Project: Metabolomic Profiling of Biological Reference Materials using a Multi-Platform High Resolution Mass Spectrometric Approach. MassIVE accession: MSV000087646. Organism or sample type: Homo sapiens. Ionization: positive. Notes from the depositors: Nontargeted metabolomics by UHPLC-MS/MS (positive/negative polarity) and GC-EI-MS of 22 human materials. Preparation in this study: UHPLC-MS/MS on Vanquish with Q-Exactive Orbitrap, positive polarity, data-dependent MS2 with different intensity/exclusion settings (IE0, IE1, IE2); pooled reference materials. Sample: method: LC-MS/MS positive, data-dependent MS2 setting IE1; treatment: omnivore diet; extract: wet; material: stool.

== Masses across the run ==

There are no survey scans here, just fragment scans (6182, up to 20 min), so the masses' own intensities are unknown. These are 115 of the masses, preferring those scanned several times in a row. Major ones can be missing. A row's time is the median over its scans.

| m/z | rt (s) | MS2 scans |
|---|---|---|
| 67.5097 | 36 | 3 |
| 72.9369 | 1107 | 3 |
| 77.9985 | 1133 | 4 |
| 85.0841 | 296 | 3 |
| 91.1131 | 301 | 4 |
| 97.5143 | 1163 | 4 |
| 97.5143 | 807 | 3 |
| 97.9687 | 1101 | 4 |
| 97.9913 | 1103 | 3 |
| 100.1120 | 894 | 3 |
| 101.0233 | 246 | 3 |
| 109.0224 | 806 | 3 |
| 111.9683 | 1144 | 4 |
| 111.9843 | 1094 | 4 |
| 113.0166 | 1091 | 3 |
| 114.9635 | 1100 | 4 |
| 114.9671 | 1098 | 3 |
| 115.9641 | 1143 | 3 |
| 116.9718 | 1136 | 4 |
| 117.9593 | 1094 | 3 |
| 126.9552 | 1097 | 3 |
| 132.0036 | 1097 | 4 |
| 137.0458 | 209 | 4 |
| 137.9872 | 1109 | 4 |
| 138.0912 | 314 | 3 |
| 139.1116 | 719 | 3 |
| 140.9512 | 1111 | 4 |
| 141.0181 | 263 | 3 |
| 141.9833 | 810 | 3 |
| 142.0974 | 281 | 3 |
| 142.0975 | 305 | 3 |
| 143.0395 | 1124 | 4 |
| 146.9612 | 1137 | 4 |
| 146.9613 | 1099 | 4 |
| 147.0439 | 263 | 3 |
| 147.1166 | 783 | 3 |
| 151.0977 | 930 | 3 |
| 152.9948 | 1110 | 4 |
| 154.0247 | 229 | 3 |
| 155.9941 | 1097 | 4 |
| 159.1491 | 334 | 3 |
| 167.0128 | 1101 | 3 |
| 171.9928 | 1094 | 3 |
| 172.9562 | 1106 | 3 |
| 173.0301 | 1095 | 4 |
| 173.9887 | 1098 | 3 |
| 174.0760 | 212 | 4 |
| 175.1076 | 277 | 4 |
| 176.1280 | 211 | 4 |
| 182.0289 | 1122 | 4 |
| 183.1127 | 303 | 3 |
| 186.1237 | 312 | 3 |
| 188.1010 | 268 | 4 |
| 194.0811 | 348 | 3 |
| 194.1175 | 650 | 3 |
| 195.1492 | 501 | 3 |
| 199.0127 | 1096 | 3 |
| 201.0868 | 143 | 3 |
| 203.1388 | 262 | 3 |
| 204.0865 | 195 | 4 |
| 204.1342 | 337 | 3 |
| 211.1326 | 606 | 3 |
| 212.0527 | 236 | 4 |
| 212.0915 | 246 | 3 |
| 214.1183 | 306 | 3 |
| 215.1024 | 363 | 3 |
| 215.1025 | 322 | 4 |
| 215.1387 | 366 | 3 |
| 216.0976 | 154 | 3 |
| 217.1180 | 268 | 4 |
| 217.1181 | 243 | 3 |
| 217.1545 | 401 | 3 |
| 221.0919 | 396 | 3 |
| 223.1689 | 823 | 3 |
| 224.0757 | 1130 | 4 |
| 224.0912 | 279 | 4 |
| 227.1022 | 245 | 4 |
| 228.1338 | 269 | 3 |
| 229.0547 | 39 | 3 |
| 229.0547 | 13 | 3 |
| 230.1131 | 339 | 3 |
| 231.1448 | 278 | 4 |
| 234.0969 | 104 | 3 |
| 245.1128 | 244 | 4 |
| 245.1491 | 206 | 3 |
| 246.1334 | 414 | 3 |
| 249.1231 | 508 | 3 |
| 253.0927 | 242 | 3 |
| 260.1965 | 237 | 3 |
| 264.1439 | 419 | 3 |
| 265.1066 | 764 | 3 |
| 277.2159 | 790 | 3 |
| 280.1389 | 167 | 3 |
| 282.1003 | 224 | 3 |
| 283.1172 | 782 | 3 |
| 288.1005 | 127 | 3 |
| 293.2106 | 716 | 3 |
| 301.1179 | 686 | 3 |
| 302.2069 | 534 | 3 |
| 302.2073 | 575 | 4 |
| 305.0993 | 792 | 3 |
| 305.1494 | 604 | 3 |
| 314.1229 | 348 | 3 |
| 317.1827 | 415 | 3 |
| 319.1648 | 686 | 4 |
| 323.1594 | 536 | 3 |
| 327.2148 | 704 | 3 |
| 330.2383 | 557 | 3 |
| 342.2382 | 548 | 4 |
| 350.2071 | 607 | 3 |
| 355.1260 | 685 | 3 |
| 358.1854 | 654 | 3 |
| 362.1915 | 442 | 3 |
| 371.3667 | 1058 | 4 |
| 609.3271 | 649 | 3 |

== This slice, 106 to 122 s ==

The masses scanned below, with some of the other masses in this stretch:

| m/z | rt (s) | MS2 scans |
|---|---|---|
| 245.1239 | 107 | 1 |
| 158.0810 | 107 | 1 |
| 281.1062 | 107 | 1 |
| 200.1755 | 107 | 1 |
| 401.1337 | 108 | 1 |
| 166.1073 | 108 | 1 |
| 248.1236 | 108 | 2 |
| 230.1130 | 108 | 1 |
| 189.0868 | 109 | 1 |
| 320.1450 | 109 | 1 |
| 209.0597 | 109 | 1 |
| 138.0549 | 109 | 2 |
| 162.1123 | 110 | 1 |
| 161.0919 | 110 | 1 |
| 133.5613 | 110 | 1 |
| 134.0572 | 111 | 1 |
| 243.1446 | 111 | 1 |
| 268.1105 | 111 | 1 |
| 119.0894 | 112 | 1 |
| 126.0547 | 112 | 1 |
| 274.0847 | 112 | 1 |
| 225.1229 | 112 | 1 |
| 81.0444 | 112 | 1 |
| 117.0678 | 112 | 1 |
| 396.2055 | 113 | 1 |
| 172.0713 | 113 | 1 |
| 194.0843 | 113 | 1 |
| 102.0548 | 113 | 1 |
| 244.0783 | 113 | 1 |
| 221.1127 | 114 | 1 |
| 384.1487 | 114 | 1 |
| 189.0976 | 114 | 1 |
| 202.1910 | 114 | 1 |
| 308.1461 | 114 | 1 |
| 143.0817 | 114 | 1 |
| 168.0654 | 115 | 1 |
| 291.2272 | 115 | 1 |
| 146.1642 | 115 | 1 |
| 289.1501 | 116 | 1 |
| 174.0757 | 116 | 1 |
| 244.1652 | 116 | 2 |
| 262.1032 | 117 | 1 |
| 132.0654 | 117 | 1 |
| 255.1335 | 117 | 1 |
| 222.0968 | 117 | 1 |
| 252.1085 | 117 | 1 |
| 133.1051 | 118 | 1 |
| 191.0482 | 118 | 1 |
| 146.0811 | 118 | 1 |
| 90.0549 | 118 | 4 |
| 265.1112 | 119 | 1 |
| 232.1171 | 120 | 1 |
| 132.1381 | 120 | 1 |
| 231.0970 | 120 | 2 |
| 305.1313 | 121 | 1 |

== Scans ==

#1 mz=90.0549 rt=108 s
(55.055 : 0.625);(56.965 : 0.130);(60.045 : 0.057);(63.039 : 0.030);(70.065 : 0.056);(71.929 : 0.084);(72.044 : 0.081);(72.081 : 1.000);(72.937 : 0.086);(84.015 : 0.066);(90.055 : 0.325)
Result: Composition C3H8NO2+; not identified further. Possibly formed in the source. Much of the strong signal is not assigned to this ion.

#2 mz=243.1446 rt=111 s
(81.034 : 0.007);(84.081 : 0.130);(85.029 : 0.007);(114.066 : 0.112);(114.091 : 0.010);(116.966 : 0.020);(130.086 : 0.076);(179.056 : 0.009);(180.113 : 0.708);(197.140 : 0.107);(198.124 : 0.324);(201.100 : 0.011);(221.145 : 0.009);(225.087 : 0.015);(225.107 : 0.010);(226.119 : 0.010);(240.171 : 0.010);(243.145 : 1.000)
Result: C10H19N4O3+; most likely C10H18N4O3 as [M+H]+. No structure assigned. (p = 0.98).
Structure candidates for C10H18N4O3 [M+H]+, most likely first:
CC1NC(=NCCCCC(N)C(=O)O)NC1=O (in silico) 0.11
CC1N=C(N)N(CCCCC(N)C(=O)O)C1=O (in silico) 0.03
other 0.86
Peaks:
84.081: C5H10N+
114.066: C4H8N3O+
130.086: C6H12NO2+
180.113: C9H14N3O+ (CH5NO2 lost)
197.140: C9H17N4O+ (CH2O2 lost)
198.124: C9H16N3O2+ (CH3NO lost)
243.145: C10H19N4O3+ precursor

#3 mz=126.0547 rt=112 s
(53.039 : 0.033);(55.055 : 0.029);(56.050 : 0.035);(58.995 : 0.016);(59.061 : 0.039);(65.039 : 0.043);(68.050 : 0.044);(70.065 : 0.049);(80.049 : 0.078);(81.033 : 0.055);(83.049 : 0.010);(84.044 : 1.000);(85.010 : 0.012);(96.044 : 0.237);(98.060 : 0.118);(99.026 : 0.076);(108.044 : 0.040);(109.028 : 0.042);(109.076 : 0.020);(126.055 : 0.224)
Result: Composition C6H8NO2+; not identified further. (p = 1.00).
Peaks:
65.039: C5H5+ (CH3NO2 lost)
68.050: C4H6N+ (C2H2O2 lost)
70.065: C4H8N+ (C2O2 lost)
80.049: C5H6N+ (CH2O2 lost)
81.033: C5H5O+ (CH3NO lost)
84.044: C4H6NO+ (C2H2O lost)
96.044: C5H6NO+ (CH2O lost)
98.060: C5H8NO+ (CO lost)
109.028: C6H5O2+ (NH3 lost)
126.055: C6H8NO2+ precursor

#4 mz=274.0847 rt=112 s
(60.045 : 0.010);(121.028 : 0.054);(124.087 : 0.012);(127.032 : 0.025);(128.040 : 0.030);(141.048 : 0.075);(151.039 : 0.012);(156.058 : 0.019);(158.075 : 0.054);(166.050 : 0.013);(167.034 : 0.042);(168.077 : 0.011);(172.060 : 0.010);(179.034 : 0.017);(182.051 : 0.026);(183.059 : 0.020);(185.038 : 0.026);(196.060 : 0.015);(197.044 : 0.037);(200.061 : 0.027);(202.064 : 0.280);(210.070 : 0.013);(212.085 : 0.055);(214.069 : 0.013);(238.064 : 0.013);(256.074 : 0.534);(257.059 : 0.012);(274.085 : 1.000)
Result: Precursor loses H2O to 256.074. Ranked ion formulas (unconfirmed): C10H16N3O4S+, score 0.80. Top candidate: [M+H]+ of C10H15N3O4S. If C10H16N3O4S+: assigned ions: 256.074 C10H14N3O3S+, 212.085 C9H14N3OS+, 202.064 C7H12N3O2S+, 185.038 C7H9N2O2S+, 167.034 C8H7O4+, 158.075 C6H12N3S+, 141.048 C6H9N2S+, 127.032 C5H7N2S+, 121.028 C7H5O2+.

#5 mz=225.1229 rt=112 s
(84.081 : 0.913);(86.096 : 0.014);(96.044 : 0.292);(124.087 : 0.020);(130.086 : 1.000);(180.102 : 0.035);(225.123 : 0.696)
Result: Composition C11H17N2O3+; not identified further. (p = 1.00). Class: Carboxylic acids and derivatives.
Peaks:
84.081: C5H10N+
96.044: C5H6NO+
130.086: C6H12NO2+ (C5H5NO lost)
225.123: C11H17N2O3+ precursor

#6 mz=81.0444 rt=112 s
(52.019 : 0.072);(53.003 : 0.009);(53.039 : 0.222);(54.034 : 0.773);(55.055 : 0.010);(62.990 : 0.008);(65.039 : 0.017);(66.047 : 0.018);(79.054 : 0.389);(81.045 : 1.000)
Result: C4H5N2+; most likely C4H4N2 as [M+H]+. No structure assigned. (p = 0.90).
Structure candidates for C4H4N2 [M+H]+, most likely first:
Pyridazine, c1ccnnc1 0.14
Pyrimidine, c1cncnc1 0.09
Pyrazine, c1cnccn1 0.07
other 0.70
Peaks:
52.019: C3H2N+ (CH3N lost)
54.034: C3H4N+ (HCN lost)
81.045: C4H5N2+ precursor

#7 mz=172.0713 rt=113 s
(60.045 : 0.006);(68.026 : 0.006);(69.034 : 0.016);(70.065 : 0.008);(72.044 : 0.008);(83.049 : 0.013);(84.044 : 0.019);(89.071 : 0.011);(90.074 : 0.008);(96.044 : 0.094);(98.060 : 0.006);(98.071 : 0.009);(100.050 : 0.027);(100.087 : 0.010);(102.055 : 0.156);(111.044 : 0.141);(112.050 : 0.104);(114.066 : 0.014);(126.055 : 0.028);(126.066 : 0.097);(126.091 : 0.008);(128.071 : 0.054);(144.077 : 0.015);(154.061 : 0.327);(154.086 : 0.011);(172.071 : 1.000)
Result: C6H10N3O3+; most likely C6H9N3O3 as [M+H]+. No structure assigned. (p = 0.95).
Peaks:
69.034: C4H5O+
84.044: C4H6NO+ (C2H4N2O2 lost)
96.044: C5H6NO+ (CH4N2O2 lost)
100.050: C3H6N3O+ (C3H4O2 lost)
102.055: C4H8NO2+ (C2H2N2O lost)
112.050: C4H6N3O+ (C2H4O2 lost)
114.066: C4H8N3O+ (C2H2O2 lost)
126.066: C5H8N3O+ (CH2O2 lost)
144.077: C5H10N3O2+ (CO lost)
154.061: C6H8N3O2+ (H2O lost)
172.071: C6H10N3O3+ precursor

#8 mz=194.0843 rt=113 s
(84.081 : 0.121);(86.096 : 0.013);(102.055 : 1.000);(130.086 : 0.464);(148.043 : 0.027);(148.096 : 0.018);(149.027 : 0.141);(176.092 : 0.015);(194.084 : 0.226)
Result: C7H16NO3S+; most likely C7H15NO3S as [M+H]+. No structure assigned. (p = 0.98).
Structure candidates for C7H15NO3S [M+H]+, most likely first:
CCNC(CCS(C)=O)C(=O)O (in silico) 0.19
other 0.81
Peaks:
84.081: C5H10N+
102.055: C4H8NO2+ (C3H8OS lost)
130.086: C6H12NO2+ (CH4OS lost)
149.027: C5H9O3S+ (C2H7N lost)
194.084: C7H16NO3S+ precursor

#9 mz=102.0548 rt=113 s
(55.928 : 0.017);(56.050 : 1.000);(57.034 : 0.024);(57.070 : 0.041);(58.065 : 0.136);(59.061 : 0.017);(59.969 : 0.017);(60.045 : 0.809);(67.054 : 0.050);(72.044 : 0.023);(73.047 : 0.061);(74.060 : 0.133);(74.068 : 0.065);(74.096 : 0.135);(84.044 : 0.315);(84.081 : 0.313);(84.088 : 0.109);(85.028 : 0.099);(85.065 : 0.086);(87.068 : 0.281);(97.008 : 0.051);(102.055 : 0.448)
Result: Composition C4H8NO2+; not identified further. Possibly formed in the source. (p = 0.99).
Peaks:
56.050: C3H6N+ (CH2O2 lost)
58.065: C3H8N+ (CO2 lost)
60.045: C2H6NO+ (C2H2O lost)
74.060: C3H8NO+ (CO lost)
84.044: C4H6NO+ (H2O lost)
85.028: C4H5O2+ (NH3 lost)
102.055: C4H8NO2+ precursor

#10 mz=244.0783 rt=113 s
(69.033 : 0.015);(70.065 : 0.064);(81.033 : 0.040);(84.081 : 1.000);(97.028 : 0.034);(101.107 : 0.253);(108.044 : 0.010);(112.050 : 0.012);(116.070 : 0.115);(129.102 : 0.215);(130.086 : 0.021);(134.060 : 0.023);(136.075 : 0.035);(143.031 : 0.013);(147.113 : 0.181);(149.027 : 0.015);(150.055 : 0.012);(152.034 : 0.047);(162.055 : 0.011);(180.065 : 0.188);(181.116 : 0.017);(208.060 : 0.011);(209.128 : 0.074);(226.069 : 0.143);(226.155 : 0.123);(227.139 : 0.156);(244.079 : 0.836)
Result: Ion formula probably C8H15NNaO6+. Another ion of the same compound would help confirm this. (p = 0.51).
Peaks:
70.065: C4H8N+
84.081: C5H10N+
116.070: C5H10NO2+
152.034: C7H6NO3+
226.069: C8H13NNaO5+ (H2O lost)
244.079: C8H15NNaO6+ precursor

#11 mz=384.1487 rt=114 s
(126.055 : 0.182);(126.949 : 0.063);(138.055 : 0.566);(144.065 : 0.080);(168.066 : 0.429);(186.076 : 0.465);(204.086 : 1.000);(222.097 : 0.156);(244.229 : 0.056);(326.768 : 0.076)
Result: [M+H]+ of C14H25NO11: Gal.beta.1-4GlcNAc, CC(=O)NC1C(O)OC(CO)C(OC2OC(CO)C(O)C(O)C2O)C1O, or an isomer much like it. (p = 0.99). Class: Organooxygen compounds.
Structure candidates for C14H25NO11 [M+H]+, most likely first:
Gal.beta.1-4GlcNAc, CC(=O)NC1C(O)OC(CO)C(OC2OC(CO)C(O)C(O)C2O)C1O 0.27
Glycan Lacto-N-biose, CC(=O)NC1C(O)OC(CO)C(O)C1OC1OC(CO)C(O)C(O)C1O 0.14
beta-Galp-(1->6)-GlcNAcp, CC(=O)NC1C(O)OC(COC2OC(CO)C(O)C(O)C2O)C(O)C1O 0.07
beta-GalpNAc-(1->2)-Galp, CC(=O)NC1C(OC2C(O)OC(CO)C(O)C2O)OC(CO)C(O)C1O 0.03
other 0.49
Peaks:
126.055: C6H8NO2+
138.055: C7H8NO2+
144.065: C6H10NO3+
168.066: C8H10NO3+
186.076: C8H12NO4+
204.086: C8H14NO5+
222.097: C8H16NO6+

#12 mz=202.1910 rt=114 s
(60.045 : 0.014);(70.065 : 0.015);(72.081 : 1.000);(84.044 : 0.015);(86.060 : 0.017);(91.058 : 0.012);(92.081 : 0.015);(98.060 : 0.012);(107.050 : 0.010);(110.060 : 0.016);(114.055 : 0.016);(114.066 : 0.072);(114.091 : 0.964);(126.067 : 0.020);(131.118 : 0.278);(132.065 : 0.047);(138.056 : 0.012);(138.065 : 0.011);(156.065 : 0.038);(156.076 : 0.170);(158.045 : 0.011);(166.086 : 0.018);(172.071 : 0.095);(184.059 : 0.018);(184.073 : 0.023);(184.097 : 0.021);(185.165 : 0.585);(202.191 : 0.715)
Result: [M+H]+ of C10H23N3O, probably N-[4-(4-aminobutylamino)butyl]acetamide, CC(=O)NCCCCNCCCCN. (p = 0.71).
Structure candidates for C10H23N3O [M+H]+, most likely first:
N-[4-(4-aminobutylamino)butyl]acetamide, CC(=O)NCCCCNCCCCN 0.71
other 0.29
Peaks:
72.081: C4H10N+
114.091: C6H12NO+ (C4H12N2 lost)
131.118: C6H15N2O+ (C4H9N lost)
185.165: C10H21N2O+ (NH3 lost)
202.191: C10H24N3O+ precursor

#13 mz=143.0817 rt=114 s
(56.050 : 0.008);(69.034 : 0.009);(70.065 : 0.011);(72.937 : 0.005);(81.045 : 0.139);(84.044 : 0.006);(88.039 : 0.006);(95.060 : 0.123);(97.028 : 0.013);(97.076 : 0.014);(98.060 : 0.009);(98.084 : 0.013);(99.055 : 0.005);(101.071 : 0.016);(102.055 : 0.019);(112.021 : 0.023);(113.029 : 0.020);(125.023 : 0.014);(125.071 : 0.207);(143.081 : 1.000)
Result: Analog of Histidinol (NC(CO)Cc1cnc[nH]1); mass difference +0.9840, +O -HN. So [M+H]+ of C6H10N2O2. The formula is firmer than the structure.
Peaks:
56.050: C3H6N+ (C3H5NO2 lost)
69.034: C4H5O+ (C2H6N2O lost)
81.045: C4H5N2+ (C2H6O2 lost)
84.044: C4H6NO+ (C2H5NO lost)
95.060: C5H7N2+ (CH4O2 lost)
97.076: C5H9N2+ (CH2O2 lost)
98.060: C5H8NO+ (CH3NO lost)
99.055: C4H7N2O+ (C2H4O lost)
125.071: C6H9N2O+ (H2O lost)
143.081: C6H11N2O2+ precursor

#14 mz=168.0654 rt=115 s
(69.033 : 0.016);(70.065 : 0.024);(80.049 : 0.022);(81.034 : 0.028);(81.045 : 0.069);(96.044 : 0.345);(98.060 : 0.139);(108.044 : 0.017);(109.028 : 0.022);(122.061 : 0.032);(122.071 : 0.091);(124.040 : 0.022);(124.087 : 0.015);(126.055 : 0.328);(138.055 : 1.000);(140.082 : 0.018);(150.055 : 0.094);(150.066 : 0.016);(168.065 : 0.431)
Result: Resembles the [M+H-2H2O]+ spectrum of N-acetylglucosamine (CC(=O)NC1C(O)OC(CO)C(O)C1O, m/z 186.0761); the precursor differs by -H2O. That gives C8H10NO3+. The formula is firmer than the structure.
Peaks:
69.033: C4H5O+ (C4H5NO2 lost)
70.065: C4H8N+ (C4H2O3 lost)
80.049: C5H6N+ (C3H4O3 lost)
81.034: C5H5O+ (C3H5NO2 lost)
96.044: C5H6NO+ (C3H4O2 lost)
98.060: C5H8NO+ (C3H2O2 lost)
108.044: C6H6NO+ (C2H4O2 lost)
109.028: C6H5O2+ (C2H5NO lost)
126.055: C6H8NO2+ (C2H2O lost)
138.055: C7H8NO2+ (CH2O lost)
150.055: C8H8NO2+ (H2O lost)
168.065: C8H10NO3+ precursor

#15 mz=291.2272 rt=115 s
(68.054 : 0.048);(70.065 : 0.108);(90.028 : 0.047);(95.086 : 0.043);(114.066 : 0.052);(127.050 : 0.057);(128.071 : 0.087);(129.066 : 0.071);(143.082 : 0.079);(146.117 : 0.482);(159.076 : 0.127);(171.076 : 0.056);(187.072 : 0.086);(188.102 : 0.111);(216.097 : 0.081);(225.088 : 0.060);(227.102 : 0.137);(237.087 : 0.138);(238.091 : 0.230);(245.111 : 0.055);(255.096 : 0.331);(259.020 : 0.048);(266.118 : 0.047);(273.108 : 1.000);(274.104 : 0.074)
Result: Low-mass fragments fit 146.117 C7H16NO2+, 70.065 C4H8N+.

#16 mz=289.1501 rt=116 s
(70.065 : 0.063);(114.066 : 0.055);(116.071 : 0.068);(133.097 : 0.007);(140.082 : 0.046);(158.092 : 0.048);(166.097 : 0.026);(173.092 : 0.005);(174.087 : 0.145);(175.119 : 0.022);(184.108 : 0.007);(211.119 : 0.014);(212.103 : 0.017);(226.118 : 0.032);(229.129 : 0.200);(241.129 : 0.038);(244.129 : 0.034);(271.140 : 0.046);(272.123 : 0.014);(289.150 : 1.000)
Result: Ion formula probably C11H21N4O5+. (p = 0.60).
Structure candidates for C11H20N4O5 [M+H]+, most likely first:
NC(CCCN=C1NC(=O)C(CC(O)CO)N1)C(=O)O 0.45
CC1(C(O)CO)NC(=NCCCC(N)C(=O)O)NC1=O 0.04
other 0.51
Peaks:
70.065: C4H8N+
114.066: C4H8N3O+
116.071: C5H10NO2+
140.082: C6H10N3O+
158.092: C6H12N3O2+
166.097: C8H12N3O+
174.087: C6H12N3O3+
175.119: C6H15N4O2+
211.119: C9H15N4O2+ (C2H6O3 lost)
212.103: C9H14N3O3+ (C2H7NO2 lost)
226.118: C10H16N3O3+ (CH5NO2 lost)
229.129: C9H17N4O3+ (C2H4O2 lost)
241.129: C10H17N4O3+ (CH4O2 lost)
244.129: C10H18N3O4+ (CH3NO lost)
271.140: C11H19N4O4+ (H2O lost)
272.123: C11H18N3O5+ (NH3 lost)
289.150: C11H21N4O5+ precursor

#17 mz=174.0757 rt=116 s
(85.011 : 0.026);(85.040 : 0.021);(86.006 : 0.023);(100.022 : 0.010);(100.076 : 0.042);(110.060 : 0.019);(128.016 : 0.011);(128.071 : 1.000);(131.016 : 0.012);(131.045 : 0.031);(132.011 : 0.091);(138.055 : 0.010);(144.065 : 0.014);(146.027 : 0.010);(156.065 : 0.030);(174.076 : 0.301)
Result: C7H12NO4+; most likely C7H11NO4 as [M+H]+. No structure assigned. (p = 0.99).
Peaks:
100.076: C5H10NO+ (C2H2O3 lost)
128.071: C6H10NO2+ (CH2O2 lost)
174.076: C7H12NO4+ precursor

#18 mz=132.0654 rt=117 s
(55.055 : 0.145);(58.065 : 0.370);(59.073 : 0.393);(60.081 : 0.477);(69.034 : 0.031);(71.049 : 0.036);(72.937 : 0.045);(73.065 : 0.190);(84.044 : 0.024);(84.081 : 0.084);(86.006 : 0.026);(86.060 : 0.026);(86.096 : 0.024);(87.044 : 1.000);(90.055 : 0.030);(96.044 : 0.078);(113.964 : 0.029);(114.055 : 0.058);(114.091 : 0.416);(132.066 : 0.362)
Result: Composition C5H10NO3+; not identified further. (p = 0.98).
Peaks:
55.055: C4H7+ (CH3NO3 lost)
58.065: C3H8N+ (C2H2O3 lost)
60.081: C3H10N+ (C2O3 lost)
73.065: C4H9O+ (CHNO2 lost)
87.044: C4H7O2+ (CH3NO lost)
96.044: C5H6NO+ (2 H2O lost)
114.055: C5H8NO2+ (H2O lost)
132.066: C5H10NO3+ precursor

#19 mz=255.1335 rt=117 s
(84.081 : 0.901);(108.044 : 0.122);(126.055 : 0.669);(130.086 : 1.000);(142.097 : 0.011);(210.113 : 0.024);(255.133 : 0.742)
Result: Composition C12H19N2O4+; not identified further. (p = 1.00).
Peaks:
84.081: C5H10N+
108.044: C6H6NO+
126.055: C6H8NO2+
130.086: C6H12NO2+
255.133: C12H19N2O4+ precursor

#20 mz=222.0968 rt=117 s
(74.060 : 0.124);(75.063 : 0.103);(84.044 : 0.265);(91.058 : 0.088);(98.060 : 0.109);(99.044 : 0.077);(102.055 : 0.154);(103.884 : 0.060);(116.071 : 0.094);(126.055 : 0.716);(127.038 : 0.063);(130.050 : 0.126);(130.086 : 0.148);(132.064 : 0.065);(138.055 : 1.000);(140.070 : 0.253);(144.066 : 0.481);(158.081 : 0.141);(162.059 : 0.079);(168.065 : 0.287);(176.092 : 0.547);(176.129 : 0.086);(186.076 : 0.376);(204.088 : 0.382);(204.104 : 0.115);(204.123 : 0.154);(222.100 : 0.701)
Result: Composition C8H16NO6+; not identified further. (p = 1.00).
Peaks:
74.060: C3H8NO+
84.044: C4H6NO+
98.060: C5H8NO+
99.044: C5H7O2+
102.055: C4H8NO2+
116.071: C5H10NO2+
126.055: C6H8NO2+
127.038: C6H7O3+
130.050: C5H8NO3+ (C3H8O3 lost)
130.086: C6H12NO2+ (C2H4O4 lost)
138.055: C7H8NO2+
140.070: C7H10NO2+
144.066: C6H10NO3+ (C2H6O3 lost)
158.081: C7H12NO3+ (CH2O2 + H2O lost)
168.065: C8H10NO3+ (3 H2O lost)
176.092: C7H14NO4+ (CH2O2 lost)
186.076: C8H12NO4+ (2 H2O lost)

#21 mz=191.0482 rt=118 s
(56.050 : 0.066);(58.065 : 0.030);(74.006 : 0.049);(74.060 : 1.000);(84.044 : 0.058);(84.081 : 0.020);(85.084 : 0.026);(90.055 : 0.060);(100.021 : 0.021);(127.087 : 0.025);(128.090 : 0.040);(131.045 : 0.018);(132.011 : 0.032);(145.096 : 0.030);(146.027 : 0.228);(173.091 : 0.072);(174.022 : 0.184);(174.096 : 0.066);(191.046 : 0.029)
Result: Composition C6H11N2O3S+; not identified further. (p = 0.94).
Peaks:
56.050: C3H6N+
74.006: C2H4NS+
74.060: C3H8NO+
84.044: C4H6NO+
90.055: C3H8NO2+
146.027: C5H8NO2S+ (CH3NO lost)
174.022: C6H8NO3S+ (NH3 lost)

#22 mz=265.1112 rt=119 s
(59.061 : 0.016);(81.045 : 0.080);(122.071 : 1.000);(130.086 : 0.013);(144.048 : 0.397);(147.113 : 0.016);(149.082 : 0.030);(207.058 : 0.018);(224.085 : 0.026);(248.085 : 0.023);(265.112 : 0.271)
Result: Ion formula probably C12H17N4OS+. (p = 0.80).
Peaks:
81.045: C4H5N2+
122.071: C6H8N3+
144.048: C6H10NOS+
265.112: C12H17N4OS+ precursor

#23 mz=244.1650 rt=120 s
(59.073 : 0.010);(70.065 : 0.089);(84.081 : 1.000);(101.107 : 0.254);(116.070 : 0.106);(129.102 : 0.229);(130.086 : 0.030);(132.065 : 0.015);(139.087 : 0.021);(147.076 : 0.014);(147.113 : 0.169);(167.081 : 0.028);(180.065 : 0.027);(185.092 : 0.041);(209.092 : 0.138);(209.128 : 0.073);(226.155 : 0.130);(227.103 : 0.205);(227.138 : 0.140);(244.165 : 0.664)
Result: [M+H]+ of C11H21N3O3. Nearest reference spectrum Lysylproline, NCCCCC(N)C(=O)N1CCCC1C(=O)O; the fit is partial, so an isomer is as likely.
Peaks:
70.065: C4H8N+
84.081: C5H10N+
101.107: C5H13N2+
116.070: C5H10NO2+
129.102: C6H13N2O+
130.086: C6H12NO2+
147.113: C6H15N2O2+ (C5H7NO lost)
209.128: C11H17N2O2+ (H2O + NH3 lost)
226.155: C11H20N3O2+ (H2O lost)
227.138: C11H19N2O3+ (NH3 lost)
244.165: C11H22N3O3+ precursor

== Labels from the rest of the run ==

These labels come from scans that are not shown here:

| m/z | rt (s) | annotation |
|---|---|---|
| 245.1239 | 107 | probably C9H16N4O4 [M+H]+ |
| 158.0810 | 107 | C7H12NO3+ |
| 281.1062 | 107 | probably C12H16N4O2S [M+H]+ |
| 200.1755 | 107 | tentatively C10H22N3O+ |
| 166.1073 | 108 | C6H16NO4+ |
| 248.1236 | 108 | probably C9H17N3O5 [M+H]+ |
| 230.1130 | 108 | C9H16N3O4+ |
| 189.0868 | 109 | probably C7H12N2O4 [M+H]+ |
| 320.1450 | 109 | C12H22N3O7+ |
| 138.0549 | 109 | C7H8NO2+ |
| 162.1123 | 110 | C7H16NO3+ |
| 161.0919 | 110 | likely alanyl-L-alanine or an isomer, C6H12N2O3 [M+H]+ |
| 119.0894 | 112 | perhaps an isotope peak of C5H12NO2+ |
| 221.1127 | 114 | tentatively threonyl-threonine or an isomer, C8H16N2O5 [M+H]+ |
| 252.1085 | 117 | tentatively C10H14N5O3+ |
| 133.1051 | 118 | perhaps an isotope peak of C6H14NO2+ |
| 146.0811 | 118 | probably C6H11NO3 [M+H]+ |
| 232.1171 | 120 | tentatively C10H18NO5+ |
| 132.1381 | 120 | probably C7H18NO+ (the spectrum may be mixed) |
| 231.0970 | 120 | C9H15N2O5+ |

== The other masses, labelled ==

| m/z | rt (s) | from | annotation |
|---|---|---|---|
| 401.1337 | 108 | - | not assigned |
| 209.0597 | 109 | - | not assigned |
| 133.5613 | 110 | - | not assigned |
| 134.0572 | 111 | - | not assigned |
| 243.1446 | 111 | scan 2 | probably C10H18N4O3 [M+H]+ |
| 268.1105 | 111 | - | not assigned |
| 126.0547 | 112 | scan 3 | C6H8NO2+ |
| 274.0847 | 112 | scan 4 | not assigned |
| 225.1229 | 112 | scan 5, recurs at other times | C11H17N2O3+ (perhaps background, or a peak's tail) |
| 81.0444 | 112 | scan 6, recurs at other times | probably C4H4N2 [M+H]+ (perhaps background, or a peak's tail) |
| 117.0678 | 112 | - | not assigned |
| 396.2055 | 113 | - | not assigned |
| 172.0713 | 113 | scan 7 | probably C6H9N3O3 [M+H]+ |
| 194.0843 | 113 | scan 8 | probably C7H15NO3S [M+H]+ |
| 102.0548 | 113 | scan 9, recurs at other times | C4H8NO2+ (perhaps background, or a peak's tail) |
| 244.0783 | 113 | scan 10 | tentatively C8H15NNaO6+ |
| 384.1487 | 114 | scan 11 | Gal.beta.1-4GlcNAc or an isomer, C14H25NO11 [M+H]+ |
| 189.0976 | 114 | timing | probably [M+NH4]+ of the molecule that gives 172.0713 (C6H9N3O3) |
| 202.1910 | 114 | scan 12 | likely N-[4-(4-aminobutylamino)butyl]acetamide, C10H23N3O [M+H]+ |
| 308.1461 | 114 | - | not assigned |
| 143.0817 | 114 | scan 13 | probably C6H10N2O2 [M+H]+ |
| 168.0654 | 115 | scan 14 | C8H10NO3+ |
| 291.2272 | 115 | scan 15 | not assigned |
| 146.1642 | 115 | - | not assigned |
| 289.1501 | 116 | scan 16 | tentatively C11H21N4O5+ |
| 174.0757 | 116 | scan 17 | probably C7H11NO4 [M+H]+ |
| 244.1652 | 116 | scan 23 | tentatively Lysylproline or an isomer, C11H21N3O3 [M+H]+ |
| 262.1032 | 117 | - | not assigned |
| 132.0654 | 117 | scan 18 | C5H10NO3+ |
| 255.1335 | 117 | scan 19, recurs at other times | C12H19N2O4+ (perhaps background, or a peak's tail) |
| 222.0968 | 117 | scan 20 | C8H16NO6+ |
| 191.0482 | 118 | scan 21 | C6H11N2O3S+ |
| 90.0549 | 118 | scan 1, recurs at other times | probably C3H8NO2+ (the spectrum may be mixed) (perhaps background, or a peak's tail) |
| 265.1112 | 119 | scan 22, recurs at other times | tentatively C12H17N4OS+ (perhaps background, or a peak's tail) |
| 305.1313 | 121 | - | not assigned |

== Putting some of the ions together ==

- At 113 s, 2 masses probably come from one molecule, C6H9N3O3: 172.0713 [M+H]+ and 189.0976 [M+NH4]+.